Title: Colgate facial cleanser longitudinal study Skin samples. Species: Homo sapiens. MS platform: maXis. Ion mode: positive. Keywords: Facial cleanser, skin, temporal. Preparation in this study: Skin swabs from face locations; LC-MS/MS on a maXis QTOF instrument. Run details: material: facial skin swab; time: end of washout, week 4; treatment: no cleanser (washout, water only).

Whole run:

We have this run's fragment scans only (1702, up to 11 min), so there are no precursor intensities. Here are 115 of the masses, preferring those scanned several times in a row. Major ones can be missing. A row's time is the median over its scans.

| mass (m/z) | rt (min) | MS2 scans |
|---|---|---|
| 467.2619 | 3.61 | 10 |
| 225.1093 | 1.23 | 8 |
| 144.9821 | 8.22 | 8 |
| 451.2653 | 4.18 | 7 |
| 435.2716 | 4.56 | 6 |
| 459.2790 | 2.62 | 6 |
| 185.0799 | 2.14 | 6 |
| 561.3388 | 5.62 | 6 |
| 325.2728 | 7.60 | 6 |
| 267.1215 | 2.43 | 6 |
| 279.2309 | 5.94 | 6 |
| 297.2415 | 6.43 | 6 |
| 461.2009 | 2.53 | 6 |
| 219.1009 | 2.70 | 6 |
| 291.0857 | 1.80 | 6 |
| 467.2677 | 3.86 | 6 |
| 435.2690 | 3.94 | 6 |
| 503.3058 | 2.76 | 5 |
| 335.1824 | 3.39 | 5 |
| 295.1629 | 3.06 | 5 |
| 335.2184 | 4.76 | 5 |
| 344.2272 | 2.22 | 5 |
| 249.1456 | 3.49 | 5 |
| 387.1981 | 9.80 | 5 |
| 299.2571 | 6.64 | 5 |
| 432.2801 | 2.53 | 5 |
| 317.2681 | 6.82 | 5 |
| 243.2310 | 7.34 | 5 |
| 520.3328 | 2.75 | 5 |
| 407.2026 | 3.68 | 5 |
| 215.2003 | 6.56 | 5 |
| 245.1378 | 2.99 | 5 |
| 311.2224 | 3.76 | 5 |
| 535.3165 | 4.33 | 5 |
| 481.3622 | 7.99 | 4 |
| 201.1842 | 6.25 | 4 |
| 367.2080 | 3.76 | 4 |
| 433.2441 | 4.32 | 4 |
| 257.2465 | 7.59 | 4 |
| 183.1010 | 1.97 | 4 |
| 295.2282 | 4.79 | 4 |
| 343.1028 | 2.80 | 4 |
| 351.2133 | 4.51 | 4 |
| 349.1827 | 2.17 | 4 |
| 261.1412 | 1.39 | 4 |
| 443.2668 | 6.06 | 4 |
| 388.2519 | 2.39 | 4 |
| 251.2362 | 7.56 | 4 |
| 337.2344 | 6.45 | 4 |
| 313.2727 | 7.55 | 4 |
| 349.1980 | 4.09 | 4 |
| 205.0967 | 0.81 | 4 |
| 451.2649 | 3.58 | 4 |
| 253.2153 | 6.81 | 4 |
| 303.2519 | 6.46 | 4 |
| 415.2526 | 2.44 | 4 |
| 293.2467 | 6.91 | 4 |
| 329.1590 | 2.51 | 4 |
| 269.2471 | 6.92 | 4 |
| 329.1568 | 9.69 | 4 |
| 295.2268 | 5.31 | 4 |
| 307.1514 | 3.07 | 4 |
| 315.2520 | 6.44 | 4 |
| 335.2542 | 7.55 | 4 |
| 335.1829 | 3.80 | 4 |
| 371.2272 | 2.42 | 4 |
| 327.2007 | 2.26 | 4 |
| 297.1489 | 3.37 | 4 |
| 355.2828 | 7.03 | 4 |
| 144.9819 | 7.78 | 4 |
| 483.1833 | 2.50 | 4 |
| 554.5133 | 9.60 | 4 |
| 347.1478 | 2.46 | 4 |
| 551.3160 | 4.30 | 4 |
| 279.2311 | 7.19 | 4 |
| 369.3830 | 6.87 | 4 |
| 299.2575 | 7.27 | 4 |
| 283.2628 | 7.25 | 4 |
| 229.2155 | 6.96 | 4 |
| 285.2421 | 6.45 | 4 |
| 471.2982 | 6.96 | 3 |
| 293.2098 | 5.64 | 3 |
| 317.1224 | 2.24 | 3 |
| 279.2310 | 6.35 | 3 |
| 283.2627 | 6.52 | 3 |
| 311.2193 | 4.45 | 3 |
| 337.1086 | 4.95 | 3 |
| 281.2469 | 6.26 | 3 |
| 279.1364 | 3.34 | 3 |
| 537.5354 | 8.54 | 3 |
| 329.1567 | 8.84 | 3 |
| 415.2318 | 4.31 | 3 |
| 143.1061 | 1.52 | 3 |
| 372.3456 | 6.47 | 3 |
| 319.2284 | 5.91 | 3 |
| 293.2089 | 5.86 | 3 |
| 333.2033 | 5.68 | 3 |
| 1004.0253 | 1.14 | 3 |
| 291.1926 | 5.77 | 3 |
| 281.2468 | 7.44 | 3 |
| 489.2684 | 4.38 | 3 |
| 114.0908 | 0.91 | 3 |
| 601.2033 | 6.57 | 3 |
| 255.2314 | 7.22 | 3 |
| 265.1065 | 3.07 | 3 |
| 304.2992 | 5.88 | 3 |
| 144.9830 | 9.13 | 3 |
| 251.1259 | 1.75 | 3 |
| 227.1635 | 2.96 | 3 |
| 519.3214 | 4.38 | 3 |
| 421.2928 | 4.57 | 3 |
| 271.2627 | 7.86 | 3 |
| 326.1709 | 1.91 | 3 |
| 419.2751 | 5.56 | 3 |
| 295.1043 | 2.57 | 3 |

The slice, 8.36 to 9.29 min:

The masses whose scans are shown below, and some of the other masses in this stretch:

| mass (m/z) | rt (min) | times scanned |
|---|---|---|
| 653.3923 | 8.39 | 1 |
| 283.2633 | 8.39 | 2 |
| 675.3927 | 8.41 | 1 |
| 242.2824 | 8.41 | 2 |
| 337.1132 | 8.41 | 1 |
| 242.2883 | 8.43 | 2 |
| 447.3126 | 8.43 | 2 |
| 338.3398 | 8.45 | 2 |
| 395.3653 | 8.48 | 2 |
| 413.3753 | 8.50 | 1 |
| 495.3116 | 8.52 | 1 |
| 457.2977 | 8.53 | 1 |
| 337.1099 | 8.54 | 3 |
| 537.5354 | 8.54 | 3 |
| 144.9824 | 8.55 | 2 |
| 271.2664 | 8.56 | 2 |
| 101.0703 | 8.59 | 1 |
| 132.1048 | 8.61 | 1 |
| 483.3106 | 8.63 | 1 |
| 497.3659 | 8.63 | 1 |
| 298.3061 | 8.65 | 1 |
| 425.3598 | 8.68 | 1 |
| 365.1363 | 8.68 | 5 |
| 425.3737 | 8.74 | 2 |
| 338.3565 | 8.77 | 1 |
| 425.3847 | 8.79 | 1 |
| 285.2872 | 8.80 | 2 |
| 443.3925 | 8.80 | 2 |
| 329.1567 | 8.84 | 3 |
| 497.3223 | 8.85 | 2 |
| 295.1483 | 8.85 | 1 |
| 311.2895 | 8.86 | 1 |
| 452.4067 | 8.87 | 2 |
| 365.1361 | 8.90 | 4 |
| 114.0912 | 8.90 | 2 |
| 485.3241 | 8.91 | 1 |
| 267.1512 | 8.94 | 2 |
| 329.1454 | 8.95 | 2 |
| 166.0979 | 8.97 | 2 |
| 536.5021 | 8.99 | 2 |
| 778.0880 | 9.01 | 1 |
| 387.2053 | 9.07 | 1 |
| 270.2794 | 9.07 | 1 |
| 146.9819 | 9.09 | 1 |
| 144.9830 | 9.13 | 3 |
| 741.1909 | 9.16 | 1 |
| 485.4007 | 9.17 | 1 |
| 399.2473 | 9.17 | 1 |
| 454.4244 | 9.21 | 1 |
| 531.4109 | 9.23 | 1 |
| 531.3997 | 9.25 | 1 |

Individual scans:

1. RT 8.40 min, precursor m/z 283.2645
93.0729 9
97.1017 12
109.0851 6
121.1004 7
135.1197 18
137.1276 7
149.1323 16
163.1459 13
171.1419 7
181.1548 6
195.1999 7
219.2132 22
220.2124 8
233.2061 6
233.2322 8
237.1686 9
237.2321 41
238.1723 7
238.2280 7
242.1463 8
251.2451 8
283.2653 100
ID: Ion formula C18H35O2+; adduct and structure open. A better scan would help confirm this.

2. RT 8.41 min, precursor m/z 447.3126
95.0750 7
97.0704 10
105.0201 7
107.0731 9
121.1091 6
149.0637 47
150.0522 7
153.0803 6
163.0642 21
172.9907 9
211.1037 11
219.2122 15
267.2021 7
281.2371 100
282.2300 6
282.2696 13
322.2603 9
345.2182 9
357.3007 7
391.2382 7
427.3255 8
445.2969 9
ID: Best ion formula, uncertain: C27H43O5+. A better scan would help confirm this. Some main peaks are unassigned, so the spectrum may be mixed.

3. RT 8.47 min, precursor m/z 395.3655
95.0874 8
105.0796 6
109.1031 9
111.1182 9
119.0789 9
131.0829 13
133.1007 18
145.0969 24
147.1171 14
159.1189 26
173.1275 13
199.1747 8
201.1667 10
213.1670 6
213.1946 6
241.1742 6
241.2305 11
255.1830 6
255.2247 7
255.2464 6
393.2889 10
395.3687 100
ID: Best ion formula, uncertain: C29H47+.

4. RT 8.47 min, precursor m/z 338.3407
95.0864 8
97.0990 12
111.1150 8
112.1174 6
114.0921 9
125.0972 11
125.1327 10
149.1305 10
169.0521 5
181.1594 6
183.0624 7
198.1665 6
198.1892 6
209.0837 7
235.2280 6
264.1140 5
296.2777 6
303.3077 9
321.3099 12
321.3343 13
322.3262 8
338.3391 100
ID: Best ion formula, uncertain: C22H44NO+.

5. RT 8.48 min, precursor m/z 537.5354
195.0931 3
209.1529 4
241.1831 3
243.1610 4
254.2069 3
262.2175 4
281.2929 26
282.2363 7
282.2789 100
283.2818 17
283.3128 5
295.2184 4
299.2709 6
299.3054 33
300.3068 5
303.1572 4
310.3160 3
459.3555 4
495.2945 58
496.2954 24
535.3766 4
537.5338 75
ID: Best ion formula, uncertain: C34H69N2O2+.
Ranked candidates for C34H68N2O2 [M+H]+:
- N-[2-(hexadecanoylamino)ethyl]hexadecanamide, CCCCCCCCCCCCCCCC(=O)NCCNC(=O)CCCCCCCCCCCCCCC: 31%
- something else: 69%
Peak formulas, by exact mass:
- 262.2175 C17H28NO+
- 281.2929 C18H37N2+
- 282.2789 C18H36NO+
- 299.2709 C17H35N2O2+
- 299.3054 C18H39N2O+
- 537.5338 precursor

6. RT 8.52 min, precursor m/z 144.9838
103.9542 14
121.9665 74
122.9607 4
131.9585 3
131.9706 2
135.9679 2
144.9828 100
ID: Best ion formula, uncertain: C5H2N2NaS+. A better scan would help confirm this.

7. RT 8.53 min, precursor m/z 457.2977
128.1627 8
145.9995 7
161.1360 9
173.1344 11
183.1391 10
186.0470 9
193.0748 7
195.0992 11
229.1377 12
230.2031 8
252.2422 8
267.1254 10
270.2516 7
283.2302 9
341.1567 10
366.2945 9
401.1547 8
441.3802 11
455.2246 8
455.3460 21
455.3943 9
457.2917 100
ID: Best ion formula, uncertain: C28H41O5+. The call may need more than this one scan.

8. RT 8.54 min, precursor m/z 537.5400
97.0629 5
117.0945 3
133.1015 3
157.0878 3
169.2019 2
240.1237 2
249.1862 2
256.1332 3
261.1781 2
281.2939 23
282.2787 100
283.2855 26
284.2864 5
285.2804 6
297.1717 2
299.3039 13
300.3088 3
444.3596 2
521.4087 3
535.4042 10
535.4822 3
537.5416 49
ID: [M+H]+ of C34H68N2O2; a weak lead is N-[2-(hexadecanoylamino)ethyl]hexadecanamide, CCCCCCCCCCCCCCCC(=O)NCCNC(=O)CCCCCCCCCCCCCCC or something close to it. Likely class: Fatty Acyls.
Peak formulas, by exact mass:
- 281.2939 C18H37N2+
- 282.2787 C18H36NO+
- 285.2804 C18H37O2+
- 299.3039 C18H39N2O+

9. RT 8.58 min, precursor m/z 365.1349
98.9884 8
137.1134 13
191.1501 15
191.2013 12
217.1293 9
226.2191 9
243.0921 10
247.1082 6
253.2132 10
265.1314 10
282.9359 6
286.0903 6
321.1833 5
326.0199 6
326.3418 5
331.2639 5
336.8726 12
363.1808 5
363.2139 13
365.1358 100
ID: Best ion formula, uncertain: C20H22NaO5+. This ion alone may not settle the call.

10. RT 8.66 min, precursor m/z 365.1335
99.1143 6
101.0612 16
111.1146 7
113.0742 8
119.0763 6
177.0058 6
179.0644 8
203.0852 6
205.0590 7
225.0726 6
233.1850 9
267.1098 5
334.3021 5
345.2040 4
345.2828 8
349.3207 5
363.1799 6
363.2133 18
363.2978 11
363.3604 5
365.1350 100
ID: Best ion formula, uncertain: C20H22NaO5+. This ion alone may not settle the call.

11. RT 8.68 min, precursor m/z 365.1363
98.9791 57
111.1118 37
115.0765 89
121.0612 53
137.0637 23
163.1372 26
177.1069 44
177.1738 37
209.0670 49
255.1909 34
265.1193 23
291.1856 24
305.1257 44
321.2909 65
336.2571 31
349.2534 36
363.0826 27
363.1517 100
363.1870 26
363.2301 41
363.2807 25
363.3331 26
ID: Best ion formula, uncertain: C20H22NaO5+. This ion alone may not settle the call.

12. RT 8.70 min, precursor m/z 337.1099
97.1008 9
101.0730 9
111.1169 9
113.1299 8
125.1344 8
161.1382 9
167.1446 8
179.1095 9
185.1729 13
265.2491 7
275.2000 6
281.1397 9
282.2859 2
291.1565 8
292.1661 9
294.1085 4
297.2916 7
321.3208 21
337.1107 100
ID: Low-mass fragments fit 111.1169 C8H15+, 97.1008 C7H13+.

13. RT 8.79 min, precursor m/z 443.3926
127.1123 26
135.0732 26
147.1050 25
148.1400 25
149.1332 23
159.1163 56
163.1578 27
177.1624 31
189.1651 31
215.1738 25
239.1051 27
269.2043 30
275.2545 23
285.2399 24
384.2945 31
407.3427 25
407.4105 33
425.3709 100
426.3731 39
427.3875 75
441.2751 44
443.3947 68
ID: Low-mass fragments fit 159.1163 C12H15+, 149.1332 C11H17+, 127.1123 C8H15O+.

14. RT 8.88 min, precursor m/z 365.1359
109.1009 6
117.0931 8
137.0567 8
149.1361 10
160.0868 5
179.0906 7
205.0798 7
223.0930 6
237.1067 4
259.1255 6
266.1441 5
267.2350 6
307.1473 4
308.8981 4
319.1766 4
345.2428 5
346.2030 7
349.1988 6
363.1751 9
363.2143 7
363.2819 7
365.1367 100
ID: Best ion formula, uncertain: C20H22NaO5+. A better scan would help confirm this.

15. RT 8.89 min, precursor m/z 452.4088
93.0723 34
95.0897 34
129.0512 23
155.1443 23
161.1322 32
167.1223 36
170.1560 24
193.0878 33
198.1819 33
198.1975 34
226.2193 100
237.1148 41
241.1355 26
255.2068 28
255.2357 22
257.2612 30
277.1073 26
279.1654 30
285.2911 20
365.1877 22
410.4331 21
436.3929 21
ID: Best ion formula, uncertain: C28H54NO3+. Some main peaks are unassigned, so the spectrum may be mixed.

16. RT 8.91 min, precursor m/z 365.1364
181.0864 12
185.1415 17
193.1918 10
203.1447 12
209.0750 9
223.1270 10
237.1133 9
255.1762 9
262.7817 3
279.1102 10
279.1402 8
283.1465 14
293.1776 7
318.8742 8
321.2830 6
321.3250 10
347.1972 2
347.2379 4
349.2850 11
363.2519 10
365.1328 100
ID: Best ion formula, uncertain: C20H22NaO5+. A better scan would help confirm this.

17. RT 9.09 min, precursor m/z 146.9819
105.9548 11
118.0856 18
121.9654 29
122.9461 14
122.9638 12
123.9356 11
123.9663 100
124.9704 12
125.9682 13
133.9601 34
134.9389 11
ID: Reads as inorganic or metal-containing ion.

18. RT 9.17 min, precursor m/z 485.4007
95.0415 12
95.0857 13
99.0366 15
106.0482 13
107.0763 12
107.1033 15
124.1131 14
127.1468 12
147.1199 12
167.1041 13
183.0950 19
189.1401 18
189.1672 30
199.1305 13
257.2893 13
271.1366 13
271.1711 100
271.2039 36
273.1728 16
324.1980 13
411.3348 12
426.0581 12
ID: Low-mass fragments fit 127.1468 C9H19+, 124.1131 C8H14N+, 95.0857 C7H11+.

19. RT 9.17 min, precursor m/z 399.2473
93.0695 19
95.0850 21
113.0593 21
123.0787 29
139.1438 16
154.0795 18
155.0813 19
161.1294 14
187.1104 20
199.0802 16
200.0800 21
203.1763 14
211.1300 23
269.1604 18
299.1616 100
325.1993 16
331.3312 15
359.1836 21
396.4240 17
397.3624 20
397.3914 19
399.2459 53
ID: Low-mass fragments fit 95.0850 C7H11+, 93.0695 C7H9+.

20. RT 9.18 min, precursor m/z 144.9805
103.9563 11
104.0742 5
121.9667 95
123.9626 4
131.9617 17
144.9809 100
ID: Reads as inorganic or metal-containing ion.

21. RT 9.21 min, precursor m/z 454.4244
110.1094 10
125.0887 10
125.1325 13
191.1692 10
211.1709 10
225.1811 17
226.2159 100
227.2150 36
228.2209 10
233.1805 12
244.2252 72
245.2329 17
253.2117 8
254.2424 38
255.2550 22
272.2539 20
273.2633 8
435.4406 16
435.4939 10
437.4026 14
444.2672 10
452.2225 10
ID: A weak lead: Cer 28:1;O2, C28H55NO3, [M+H]+.
Peak formulas, by exact mass:
- 125.1325 C9H17+
- 226.2159 C14H28NO+
- 244.2252 C14H30NO2+

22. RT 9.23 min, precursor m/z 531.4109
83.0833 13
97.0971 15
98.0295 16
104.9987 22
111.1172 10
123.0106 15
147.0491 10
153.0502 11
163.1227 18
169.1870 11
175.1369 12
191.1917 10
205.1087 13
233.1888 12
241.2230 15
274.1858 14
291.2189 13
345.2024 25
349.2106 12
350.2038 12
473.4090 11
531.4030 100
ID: Ion formula C30H59O5S+; adduct and structure open. A better scan would help confirm this. Some main peaks are unassigned, so the spectrum may be mixed.

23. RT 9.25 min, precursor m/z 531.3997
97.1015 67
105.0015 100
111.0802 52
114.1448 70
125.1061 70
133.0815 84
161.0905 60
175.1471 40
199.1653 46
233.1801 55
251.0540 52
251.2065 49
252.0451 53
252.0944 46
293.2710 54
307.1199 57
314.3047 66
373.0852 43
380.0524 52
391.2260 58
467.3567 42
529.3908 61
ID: Low-mass fragments fit 161.0905 C6H13N2O3+, 97.1015 C7H13+.

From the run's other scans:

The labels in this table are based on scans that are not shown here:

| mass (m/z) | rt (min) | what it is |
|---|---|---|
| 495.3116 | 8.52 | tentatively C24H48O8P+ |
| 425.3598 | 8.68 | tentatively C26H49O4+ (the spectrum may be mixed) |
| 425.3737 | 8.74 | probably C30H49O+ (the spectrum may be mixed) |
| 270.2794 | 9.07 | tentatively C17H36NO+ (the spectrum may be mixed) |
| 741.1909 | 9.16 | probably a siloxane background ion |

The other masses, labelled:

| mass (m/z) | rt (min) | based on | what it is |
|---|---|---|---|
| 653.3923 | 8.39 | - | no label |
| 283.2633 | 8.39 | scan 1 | probably C18H35O2+ |
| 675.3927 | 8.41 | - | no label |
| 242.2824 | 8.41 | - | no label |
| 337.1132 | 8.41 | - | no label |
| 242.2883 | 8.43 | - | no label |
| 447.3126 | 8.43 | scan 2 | tentatively C27H43O5+ (the spectrum may be mixed) |
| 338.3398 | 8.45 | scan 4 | tentatively C22H44NO+ |
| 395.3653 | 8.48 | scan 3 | tentatively C29H47+ |
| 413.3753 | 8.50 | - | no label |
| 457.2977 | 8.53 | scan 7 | tentatively C28H41O5+ |
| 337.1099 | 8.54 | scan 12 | no label |
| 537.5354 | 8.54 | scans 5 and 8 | tentatively N-[2-(hexadecanoylamino)ethyl]hexadecanamide or an isomer, C34H68N2O2 [M+H]+, usually a lab contaminant |
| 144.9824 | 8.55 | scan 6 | tentatively C5H2N2NaS+ |
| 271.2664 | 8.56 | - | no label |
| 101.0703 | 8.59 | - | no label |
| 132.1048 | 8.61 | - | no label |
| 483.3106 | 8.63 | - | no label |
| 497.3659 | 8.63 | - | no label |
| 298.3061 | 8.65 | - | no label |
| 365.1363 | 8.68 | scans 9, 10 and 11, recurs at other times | tentatively C20H22NaO5+ (perhaps background, or a peak's tail) |
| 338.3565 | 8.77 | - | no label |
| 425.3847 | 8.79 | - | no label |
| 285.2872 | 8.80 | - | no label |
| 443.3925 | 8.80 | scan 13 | no label |
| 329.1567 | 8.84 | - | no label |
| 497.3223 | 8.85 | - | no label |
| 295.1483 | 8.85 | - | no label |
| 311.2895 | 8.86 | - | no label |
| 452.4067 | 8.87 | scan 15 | tentatively C28H54NO3+ (the spectrum may be mixed) |
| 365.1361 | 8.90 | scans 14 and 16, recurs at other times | tentatively C20H22NaO5+ (perhaps background, or a peak's tail) |
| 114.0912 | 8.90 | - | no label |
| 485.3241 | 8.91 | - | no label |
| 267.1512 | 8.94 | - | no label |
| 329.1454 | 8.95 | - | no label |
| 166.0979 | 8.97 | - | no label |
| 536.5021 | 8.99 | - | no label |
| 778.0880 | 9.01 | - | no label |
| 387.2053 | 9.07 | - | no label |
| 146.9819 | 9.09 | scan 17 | probably an inorganic or metal-containing ion |
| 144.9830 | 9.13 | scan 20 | probably an inorganic or metal-containing ion |
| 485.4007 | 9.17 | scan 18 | no label |
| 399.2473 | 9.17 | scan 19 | no label |
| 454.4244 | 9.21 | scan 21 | tentatively Cer 28:1;O2, C28H55NO3 [M+H]+ |
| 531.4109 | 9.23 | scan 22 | probably C30H59O5S+ (the spectrum may be mixed) |
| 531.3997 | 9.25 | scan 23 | no label |